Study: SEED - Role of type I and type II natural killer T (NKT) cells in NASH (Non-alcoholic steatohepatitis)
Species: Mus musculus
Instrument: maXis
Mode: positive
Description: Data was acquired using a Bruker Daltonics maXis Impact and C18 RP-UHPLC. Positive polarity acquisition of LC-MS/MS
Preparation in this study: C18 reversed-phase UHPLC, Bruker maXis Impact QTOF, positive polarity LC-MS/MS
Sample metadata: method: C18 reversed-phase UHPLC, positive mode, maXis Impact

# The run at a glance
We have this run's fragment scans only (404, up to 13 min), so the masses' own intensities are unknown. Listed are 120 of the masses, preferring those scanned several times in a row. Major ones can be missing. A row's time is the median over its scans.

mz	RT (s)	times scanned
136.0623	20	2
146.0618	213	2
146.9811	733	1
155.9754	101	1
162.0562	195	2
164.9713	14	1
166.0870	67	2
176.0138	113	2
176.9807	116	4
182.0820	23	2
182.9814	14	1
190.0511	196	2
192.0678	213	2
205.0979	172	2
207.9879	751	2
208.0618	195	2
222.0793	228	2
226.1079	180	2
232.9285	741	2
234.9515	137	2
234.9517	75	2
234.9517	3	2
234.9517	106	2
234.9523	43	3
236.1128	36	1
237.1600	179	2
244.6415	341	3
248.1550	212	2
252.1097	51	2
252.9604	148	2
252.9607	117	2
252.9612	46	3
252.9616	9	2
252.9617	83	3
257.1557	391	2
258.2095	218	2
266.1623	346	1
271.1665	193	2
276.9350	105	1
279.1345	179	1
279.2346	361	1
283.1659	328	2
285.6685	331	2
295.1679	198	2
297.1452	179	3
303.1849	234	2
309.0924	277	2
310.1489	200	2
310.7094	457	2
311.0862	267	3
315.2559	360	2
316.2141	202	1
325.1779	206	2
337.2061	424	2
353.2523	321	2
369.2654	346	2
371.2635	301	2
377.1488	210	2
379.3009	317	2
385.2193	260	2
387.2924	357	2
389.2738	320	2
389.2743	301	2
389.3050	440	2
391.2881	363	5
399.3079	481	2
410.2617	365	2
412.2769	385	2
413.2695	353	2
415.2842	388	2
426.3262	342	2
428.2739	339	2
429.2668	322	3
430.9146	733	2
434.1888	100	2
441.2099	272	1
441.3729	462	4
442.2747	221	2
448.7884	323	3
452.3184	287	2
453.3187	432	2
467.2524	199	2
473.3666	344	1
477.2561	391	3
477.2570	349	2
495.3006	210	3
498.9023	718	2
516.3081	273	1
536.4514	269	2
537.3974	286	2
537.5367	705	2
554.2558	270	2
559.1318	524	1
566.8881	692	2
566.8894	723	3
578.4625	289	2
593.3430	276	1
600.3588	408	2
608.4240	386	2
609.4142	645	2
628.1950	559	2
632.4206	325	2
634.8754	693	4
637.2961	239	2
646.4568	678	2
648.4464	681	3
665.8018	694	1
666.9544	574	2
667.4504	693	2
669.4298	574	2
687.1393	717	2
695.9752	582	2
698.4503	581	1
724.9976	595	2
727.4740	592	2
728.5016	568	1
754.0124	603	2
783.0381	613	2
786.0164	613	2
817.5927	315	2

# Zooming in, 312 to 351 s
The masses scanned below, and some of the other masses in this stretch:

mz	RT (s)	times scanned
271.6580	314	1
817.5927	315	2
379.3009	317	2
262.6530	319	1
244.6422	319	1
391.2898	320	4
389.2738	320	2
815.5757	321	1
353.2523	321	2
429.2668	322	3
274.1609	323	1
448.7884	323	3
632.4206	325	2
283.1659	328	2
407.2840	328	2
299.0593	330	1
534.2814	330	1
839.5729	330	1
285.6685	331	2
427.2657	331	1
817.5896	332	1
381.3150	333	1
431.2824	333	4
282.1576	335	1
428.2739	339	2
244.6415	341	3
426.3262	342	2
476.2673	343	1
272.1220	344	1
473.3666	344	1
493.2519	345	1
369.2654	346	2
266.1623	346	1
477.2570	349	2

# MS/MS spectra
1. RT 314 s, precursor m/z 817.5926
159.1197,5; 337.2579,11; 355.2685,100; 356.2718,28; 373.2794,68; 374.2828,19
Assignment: Ion formula C48H81O10+; adduct and structure open. A better scan would help confirm this. (p = 0.94).
Peaks:
159.1197 C12H15+
355.2685 C24H35O2+
373.2794 C24H37O3+

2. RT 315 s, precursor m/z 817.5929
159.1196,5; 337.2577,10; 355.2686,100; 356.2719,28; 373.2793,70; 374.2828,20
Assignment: Ion formula C48H81O10+; adduct and structure open. A better scan would help confirm this. (p = 0.92).
Peaks:
159.1196 C12H15+
355.2686 C24H35O2+
373.2793 C24H37O3+

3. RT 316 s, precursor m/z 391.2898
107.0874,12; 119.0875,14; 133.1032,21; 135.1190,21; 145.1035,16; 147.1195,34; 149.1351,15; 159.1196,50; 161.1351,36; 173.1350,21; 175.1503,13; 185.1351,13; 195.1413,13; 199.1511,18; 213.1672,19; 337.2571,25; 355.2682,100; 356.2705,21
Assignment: C24H39O4+; most likely C24H38O4 as [M+H]+. No structure assigned. (p = 0.76). Likely class: Steroids and steroid derivatives. A better scan would help confirm this.
Peaks:
107.0874 C8H11+
119.0875 C9H11+
133.1032 C10H13+
135.1190 C10H15+
145.1035 C11H13+
147.1195 C11H15+
149.1351 C11H17+
159.1196 C12H15+
161.1351 C12H17+
173.1350 C13H17+
175.1503 C13H19+
185.1351 C14H17+
195.1413 C12H19O2+
199.1511 C15H19+
213.1672 C16H21+
337.2571 C24H33O+ loss of 3 H2O
355.2682 C24H35O2+ loss of 2 H2O
Candidates, with the chance of each:
CC(CCC(=O)O)C1CCC2C3CC(=O)C4CC(O)CCC4(C)C3CCC12C as [M+H]+ (14%)
3beta,7beta-Dihydroxychol-5-en-24-oic Acid, CC(CCC(=O)O)C1CCC2C3C(O)C=C4CC(O)CCC4(C)C3CCC12C as [M+H]+ (6%)
Muricholic acid, CC(CCC(=O)O)C1CCC2C3C(O)C(O)C4CC(O)CCC4(C)C3CCC12C as [M+H-H2O]+ (4%)
12alpha-hydroxy-3-oxo-5beta-cholan-24-oate, CC(CCC(=O)O)C1CCC2C3CCC4CC(=O)CCC4(C)C3CC(O)C12C as [M+H]+ (3%)
not listed (73%)

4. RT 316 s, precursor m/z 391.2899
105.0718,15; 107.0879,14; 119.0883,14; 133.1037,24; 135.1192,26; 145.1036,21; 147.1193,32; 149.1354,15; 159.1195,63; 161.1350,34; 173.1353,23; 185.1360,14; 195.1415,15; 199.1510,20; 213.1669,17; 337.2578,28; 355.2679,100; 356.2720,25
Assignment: C24H39O4+; most likely C24H38O4 as [M+H]+. No structure assigned. A better scan would help confirm this. (p = 0.73).
Peaks:
105.0718 C8H9+
107.0879 C8H11+
119.0883 C9H11+
133.1037 C10H13+
135.1192 C10H15+
145.1036 C11H13+
147.1193 C11H15+
149.1354 C11H17+
159.1195 C12H15+
161.1350 C12H17+
173.1353 C13H17+
195.1415 C12H19O2+
199.1510 C15H19+
213.1669 C16H21+
337.2578 C24H33O+ loss of 3 H2O
355.2679 C24H35O2+ loss of 2 H2O
Candidates, with the chance of each:
CC(CCC(=O)O)C1CCC2C3CC(=O)C4CC(O)CCC4(C)C3CCC12C as [M+H]+ (13%)
3beta,7beta-Dihydroxychol-5-en-24-oic Acid, CC(CCC(=O)O)C1CCC2C3C(O)C=C4CC(O)CCC4(C)C3CCC12C as [M+H]+ (5%)
Muricholic acid, CC(CCC(=O)O)C1CCC2C3C(O)C(O)C4CC(O)CCC4(C)C3CCC12C as [M+H-H2O]+ (3%)
12alpha-hydroxy-3-oxo-5beta-cholan-24-oate, CC(CCC(=O)O)C1CCC2C3CCC4CC(=O)CCC4(C)C3CC(O)C12C as [M+H]+ (3%)
not listed (76%)

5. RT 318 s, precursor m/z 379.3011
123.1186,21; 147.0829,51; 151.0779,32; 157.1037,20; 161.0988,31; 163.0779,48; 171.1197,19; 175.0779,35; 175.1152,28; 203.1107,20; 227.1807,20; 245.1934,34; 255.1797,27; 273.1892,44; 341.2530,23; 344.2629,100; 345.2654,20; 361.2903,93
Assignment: Ion formula probably C22H39N2O3+. (p = 0.74).
Peaks:
123.1186 C9H15+
147.0829 C10H11O+
151.0779 C9H11O2+
157.1037 C12H13+
161.0988 C11H13O+
163.0779 C10H11O2+
171.1197 C13H15+
175.0779 C11H11O2+
245.1934 C17H25O+
344.2629 C22H34NO2+ loss of H2O + NH3
361.2903 C22H37N2O2+ loss of H2O

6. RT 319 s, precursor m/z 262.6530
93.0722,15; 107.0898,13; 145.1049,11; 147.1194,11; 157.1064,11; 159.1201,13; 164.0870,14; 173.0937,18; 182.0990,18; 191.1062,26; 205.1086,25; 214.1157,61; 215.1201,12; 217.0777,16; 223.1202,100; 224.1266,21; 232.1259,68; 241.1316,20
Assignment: No formula scored well. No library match.

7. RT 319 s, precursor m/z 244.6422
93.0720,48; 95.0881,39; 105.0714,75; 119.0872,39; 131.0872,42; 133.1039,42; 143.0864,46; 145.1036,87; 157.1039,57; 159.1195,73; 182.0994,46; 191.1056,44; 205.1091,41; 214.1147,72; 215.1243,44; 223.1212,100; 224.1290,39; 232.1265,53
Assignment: No formula scored well. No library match.

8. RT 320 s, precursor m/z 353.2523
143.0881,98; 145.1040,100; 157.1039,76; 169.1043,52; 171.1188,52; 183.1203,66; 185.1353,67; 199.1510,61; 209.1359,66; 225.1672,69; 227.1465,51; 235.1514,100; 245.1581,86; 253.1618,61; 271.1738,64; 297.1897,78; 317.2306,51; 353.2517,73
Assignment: Ion formula C24H33O2+; adduct and structure open. A better scan would help confirm this. (p = 0.95).
Peaks:
143.0881 C11H11+
145.1040 C11H13+
157.1039 C12H13+
169.1043 C13H13+
171.1188 C13H15+
183.1203 C14H15+
185.1353 C14H17+
199.1510 C15H19+
209.1359 C16H17+
225.1672 C17H21+
227.1465 C16H19O+
235.1514 C18H19+
245.1581 C16H21O2+
253.1618 C18H21O+
271.1738 C18H23O2+ loss of C6H10
297.1897 C20H25O2+ loss of C4H8
317.2306 C24H29+ loss of 2 H2O
353.2517 C24H33O2+ precursor

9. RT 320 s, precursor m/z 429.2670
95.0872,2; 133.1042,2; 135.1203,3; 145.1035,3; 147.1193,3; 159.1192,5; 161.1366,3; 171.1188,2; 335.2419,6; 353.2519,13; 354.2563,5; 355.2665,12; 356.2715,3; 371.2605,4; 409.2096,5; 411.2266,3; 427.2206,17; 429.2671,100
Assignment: Ion formula C24H38NaO5+; adduct and structure open. A better scan would help confirm this. (p = 0.96).
Peaks:
95.0872 C7H11+
145.1035 C11H13+
147.1193 C11H15+
159.1192 C12H15+
171.1188 C13H15+
335.2419 C24H31O+
429.2671 C24H38NaO5+ precursor

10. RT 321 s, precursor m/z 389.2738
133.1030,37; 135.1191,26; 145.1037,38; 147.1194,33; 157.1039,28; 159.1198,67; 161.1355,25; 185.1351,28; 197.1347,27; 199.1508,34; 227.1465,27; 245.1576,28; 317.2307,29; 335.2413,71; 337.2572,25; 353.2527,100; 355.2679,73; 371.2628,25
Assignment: Ion formula C24H37O4+; adduct and structure open. (p = 1.00). Likely class: Steroids and steroid derivatives.
Peaks:
133.1030 C10H13+
135.1191 C10H15+
145.1037 C11H13+
147.1194 C11H15+
157.1039 C12H13+
159.1198 C12H15+
161.1355 C12H17+
185.1351 C14H17+
197.1347 C15H17+
199.1508 C15H19+
227.1465 C16H19O+
245.1576 C16H21O2+
317.2307 C24H29+
335.2413 C24H31O+ loss of 3 H2O
353.2527 C24H33O2+ loss of 2 H2O
371.2628 C24H35O3+ loss of H2O
Candidates, with the chance of each:
3,12-Diketocholanic acid, CC(CCC(=O)O)C1CCC2C3CCC4CC(=O)CCC4(C)C3CC(=O)C12C as [M+H]+ (27%)
CC(CCC(=O)O)C1CCC2C3C(=O)C(O)C4CC(O)CCC4(C)C3CCC12C as [M+H-H2O]+ (6%)
7-Ketodeoxycholic acid, CC(CCC(=O)O)C1CCC2C3C(=O)CC4CC(O)CCC4(C)C3CC(O)C12C as [M+H-H2O]+ (4%)
3,7-Diketocholanic acid, CC(CCC(=O)O)C1CCC2C3C(=O)CC4CC(=O)CCC4(C)C3CCC12C as [M+H]+ (3%)
CC(CCC(=O)O)C1CCC2C3C(=O)CC4CC(O)CCC4(C)C3C(O)CC12C as [M+H-H2O]+ (3%)
not listed (57%)

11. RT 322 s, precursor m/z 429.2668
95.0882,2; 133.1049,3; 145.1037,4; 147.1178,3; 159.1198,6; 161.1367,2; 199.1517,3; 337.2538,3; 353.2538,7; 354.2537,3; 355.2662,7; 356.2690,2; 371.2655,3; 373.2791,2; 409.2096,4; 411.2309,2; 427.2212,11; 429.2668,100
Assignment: C24H38NaO5+; most likely C24H38O5 as [M+Na]+. No structure assigned. (p = 0.96). Likely class: Steroids and steroid derivatives.
Peaks:
145.1037 C11H13+
147.1178 C11H15+
159.1198 C12H15+
199.1517 C15H19+
353.2538 C24H33O2+
429.2668 C24H38NaO5+ precursor
Candidates for C24H38O5 [M+Na]+, with the chance of each:
CC(CCC(=O)O)C1CCC2C3C(=O)C(O)C4CC(O)CCC4(C)C3CCC12C (6%)
CC(CCC(=O)O)C1CCC2C3C(=CC(O)C12C)C1(C)CCC(O)CC1CC3O (5%)
not listed (89%)

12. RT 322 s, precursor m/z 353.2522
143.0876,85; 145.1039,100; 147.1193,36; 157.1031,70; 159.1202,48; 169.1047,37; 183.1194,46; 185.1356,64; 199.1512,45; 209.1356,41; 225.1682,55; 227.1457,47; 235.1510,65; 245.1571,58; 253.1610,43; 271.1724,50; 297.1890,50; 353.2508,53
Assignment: Ion formula C24H33O2+; adduct and structure open. A better scan would help confirm this. (p = 0.97).
Peaks:
143.0876 C11H11+
145.1039 C11H13+
147.1193 C11H15+
157.1031 C12H13+
183.1194 C14H15+
185.1356 C14H17+
199.1512 C15H19+
209.1356 C16H17+
227.1457 C16H19O+
235.1510 C18H19+
245.1571 C16H21O2+
253.1610 C18H21O+
271.1724 C18H23O2+ loss of C6H10
297.1890 C20H25O2+ loss of C4H8
353.2508 C24H33O2+ precursor

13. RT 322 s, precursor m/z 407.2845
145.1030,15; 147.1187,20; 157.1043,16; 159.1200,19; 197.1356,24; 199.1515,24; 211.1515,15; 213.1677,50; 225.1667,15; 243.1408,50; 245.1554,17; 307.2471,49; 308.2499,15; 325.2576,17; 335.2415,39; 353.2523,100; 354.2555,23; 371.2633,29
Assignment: C24H39O5+; most likely C24H38O5 as [M+H]+. No structure assigned. A better scan would help confirm this. (p = 0.70).
Peaks:
145.1030 C11H13+
147.1187 C11H15+
197.1356 C15H17+
199.1515 C15H19+
211.1515 C16H19+
213.1677 C16H21+
245.1554 C16H21O2+
325.2576 C23H33O+
335.2415 C24H31O+
353.2523 C24H33O2+ loss of 3 H2O
371.2633 C24H35O3+ loss of 2 H2O

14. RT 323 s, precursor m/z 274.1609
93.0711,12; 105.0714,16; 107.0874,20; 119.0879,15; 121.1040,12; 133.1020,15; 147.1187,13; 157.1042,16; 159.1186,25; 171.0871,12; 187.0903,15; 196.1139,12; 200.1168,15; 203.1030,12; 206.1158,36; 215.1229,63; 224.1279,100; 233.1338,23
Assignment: Losses from the precursor: C6H6 to 196.1139. Low-mass fragments fit 121.1040 C9H13+, 107.0874 C8H11+, 93.0711 C7H9+. No formula scored well. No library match.

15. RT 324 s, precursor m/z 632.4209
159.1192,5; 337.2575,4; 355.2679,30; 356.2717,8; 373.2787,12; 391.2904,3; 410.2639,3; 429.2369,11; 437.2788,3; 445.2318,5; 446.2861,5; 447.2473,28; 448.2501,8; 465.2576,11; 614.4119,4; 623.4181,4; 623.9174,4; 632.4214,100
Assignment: Losses from the precursor: H2O to 614.4119. No formula scored well. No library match.

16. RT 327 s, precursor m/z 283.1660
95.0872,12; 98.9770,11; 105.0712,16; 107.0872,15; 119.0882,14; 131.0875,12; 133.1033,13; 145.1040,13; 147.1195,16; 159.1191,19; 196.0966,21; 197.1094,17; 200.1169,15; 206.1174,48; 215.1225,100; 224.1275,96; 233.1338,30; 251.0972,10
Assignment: Low-mass fragments fit 107.0872 C8H11+, 95.0872 C7H11+. No formula scored well. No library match.

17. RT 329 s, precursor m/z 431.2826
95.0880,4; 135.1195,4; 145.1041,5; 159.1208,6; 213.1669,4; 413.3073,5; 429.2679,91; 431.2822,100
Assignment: Ion formula C24H40NaO5+; adduct and structure open.

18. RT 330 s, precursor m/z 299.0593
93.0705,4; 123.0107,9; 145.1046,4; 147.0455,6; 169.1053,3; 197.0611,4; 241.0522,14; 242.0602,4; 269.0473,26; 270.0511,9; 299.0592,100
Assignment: Ion formula probably C16H11O6+. A better scan would help confirm this. (p = 0.77).
Peaks:
147.0455 C9H7O2+
197.0611 C13H9O2+
241.0522 C14H9O4+ loss of C2H2O2
269.0473 C15H9O5+ loss of CH2O
299.0592 C16H11O6+ precursor
Candidates for C16H10O6 [M+H]+, with the chance of each:
Irilone, O=c1c(-c2ccc(O)cc2)coc2cc3c(c(O)c12)OCO3 (23%)
5-hydroxypseudobaptigenin, O=c1c(-c2ccc3c(c2)OCO3)coc2cc(O)cc(O)c12 (10%)
Irisone B, O=c1c(-c2ccccc2O)coc2cc3c(c(O)c12)OCO3 (5%)
O=c1c(-c2cc3c(cc2O)OCO3)coc2cc(O)ccc12 (4%)
Glyzaglabrin, O=c1c(-c2ccc3c(c2O)OCO3)coc2cc(O)ccc12 (4%)
not listed (54%)

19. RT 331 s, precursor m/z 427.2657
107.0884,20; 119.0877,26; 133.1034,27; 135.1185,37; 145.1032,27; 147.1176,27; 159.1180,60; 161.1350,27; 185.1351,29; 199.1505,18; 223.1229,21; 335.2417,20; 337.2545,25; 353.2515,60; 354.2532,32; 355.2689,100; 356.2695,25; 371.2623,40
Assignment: Low-mass fragments fit 135.1185 C10H15+. No formula scored well. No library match.

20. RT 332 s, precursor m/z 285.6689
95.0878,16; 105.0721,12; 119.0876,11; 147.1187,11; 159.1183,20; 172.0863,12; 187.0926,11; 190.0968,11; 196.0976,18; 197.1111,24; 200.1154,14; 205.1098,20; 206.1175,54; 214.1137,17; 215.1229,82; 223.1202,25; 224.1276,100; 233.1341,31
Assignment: No formula scored well. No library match.

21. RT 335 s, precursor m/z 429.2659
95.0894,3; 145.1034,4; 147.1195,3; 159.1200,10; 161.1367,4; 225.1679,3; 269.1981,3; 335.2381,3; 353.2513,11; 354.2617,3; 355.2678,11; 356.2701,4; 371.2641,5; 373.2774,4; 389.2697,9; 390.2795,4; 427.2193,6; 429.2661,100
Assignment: Ion formula probably C24H38NaO5+. A better scan would help confirm this. (p = 0.71).
Peaks:
145.1034 C11H13+
147.1195 C11H15+
225.1679 C17H21+
355.2678 C24H35O2+
371.2641 C24H35O3+
429.2661 C24H38NaO5+ precursor

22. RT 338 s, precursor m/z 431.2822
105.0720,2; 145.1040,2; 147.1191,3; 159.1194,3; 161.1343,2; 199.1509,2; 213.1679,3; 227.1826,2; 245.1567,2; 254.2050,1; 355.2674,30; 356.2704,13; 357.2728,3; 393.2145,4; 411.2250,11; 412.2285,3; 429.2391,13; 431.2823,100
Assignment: C24H40NaO5+; most likely C24H40O5 as [M+Na]+. No structure assigned. (p = 0.90). Likely class: Steroids and steroid derivatives. A better scan would help confirm this.
Peaks:
105.0720 C8H9+
145.1040 C11H13+
147.1191 C11H15+
159.1194 C12H15+
161.1343 C12H17+
199.1509 C15H19+
213.1679 C16H21+
227.1826 C17H23+
245.1567 C16H21O2+
431.2823 C24H40NaO5+ precursor
Candidates for C24H40O5 [M+Na]+, with the chance of each:
avicholic acid, CC(CCC(=O)O)C1C(O)CC2C3C(O)CC4CC(O)CCC4(C)C3CCC21C (4%)
CC(CCC(=O)O)C1CCC2C3C(O)CC4CC(O)CCC4(C)C3C(O)CC12C (3%)
Haemulcholate, CC(C(O)CC(=O)O)C1CCC2C3C(O)CC4CC(O)CCC4(C)C3CCC12C (3%)
1,3,12-Trihydroxycholan-24-oic acid, CC(CCC(=O)O)C1CCC2C3CCC4CC(O)CC(O)C4(C)C3CC(O)C12C (3%)
not listed (87%)

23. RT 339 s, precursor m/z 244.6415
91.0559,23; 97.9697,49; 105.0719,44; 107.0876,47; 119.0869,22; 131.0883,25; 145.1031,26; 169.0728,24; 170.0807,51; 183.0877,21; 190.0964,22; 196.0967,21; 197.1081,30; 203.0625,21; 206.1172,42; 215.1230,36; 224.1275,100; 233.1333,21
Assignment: No formula scored well. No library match.

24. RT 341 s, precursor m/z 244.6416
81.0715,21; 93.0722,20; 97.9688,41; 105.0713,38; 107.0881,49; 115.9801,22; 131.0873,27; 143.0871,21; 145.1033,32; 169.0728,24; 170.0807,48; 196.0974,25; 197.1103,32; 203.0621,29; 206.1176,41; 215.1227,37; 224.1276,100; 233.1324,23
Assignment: No formula scored well. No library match.

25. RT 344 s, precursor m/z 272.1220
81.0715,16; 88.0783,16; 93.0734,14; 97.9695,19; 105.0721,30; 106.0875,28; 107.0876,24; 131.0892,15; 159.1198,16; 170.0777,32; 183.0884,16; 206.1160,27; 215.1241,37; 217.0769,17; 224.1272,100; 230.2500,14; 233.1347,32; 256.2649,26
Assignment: Low-mass fragments fit 107.0876 C8H11+, 106.0875 C4H12NO2+, 81.0715 C6H9+. No formula scored well. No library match.

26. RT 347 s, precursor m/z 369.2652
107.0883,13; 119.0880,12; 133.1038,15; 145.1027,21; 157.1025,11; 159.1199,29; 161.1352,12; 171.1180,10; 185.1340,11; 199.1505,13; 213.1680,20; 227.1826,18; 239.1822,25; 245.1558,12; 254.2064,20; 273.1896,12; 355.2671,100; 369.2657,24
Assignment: No formula scored well. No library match.

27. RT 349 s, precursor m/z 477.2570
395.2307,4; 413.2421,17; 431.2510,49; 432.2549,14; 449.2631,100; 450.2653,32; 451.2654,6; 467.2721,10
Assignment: Losses from the precursor: CO to 449.2631, CH2O2 to 431.2510, CH2O2 + H2O to 413.2421. No formula scored well. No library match.

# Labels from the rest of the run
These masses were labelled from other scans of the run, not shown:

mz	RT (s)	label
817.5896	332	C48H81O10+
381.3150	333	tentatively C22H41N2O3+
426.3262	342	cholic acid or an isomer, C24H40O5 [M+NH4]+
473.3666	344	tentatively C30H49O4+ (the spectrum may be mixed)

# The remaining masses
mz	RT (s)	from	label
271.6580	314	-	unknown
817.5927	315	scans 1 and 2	probably C48H81O10+
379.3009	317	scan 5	tentatively C22H39N2O3+
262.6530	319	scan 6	unknown
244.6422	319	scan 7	unknown
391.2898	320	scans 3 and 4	probably C24H38O4 [M+H]+
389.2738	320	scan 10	C24H37O4+
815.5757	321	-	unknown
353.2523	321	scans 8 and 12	probably C24H33O2+
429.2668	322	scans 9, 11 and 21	probably C24H38O5 [M+Na]+
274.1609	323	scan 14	unknown
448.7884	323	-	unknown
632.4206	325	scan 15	unknown
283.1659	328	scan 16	unknown
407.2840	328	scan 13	probably C24H38O5 [M+H]+
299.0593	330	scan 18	tentatively C16H11O6+
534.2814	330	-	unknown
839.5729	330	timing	probably [2M+Na]+ of the molecule that gives 431.2824 (C24H40O5)
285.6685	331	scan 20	unknown
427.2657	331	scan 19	unknown
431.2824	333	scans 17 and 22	probably C24H40O5 [M+Na]+
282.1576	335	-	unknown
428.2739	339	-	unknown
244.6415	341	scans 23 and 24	unknown
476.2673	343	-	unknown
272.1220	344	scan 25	unknown
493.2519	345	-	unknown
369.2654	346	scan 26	unknown
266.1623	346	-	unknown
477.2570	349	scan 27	unknown

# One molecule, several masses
- At 333 s, 2 masses probably come from one molecule, C24H40O5: 431.2824 [M+Na]+ and 839.5729 [2M+Na]+.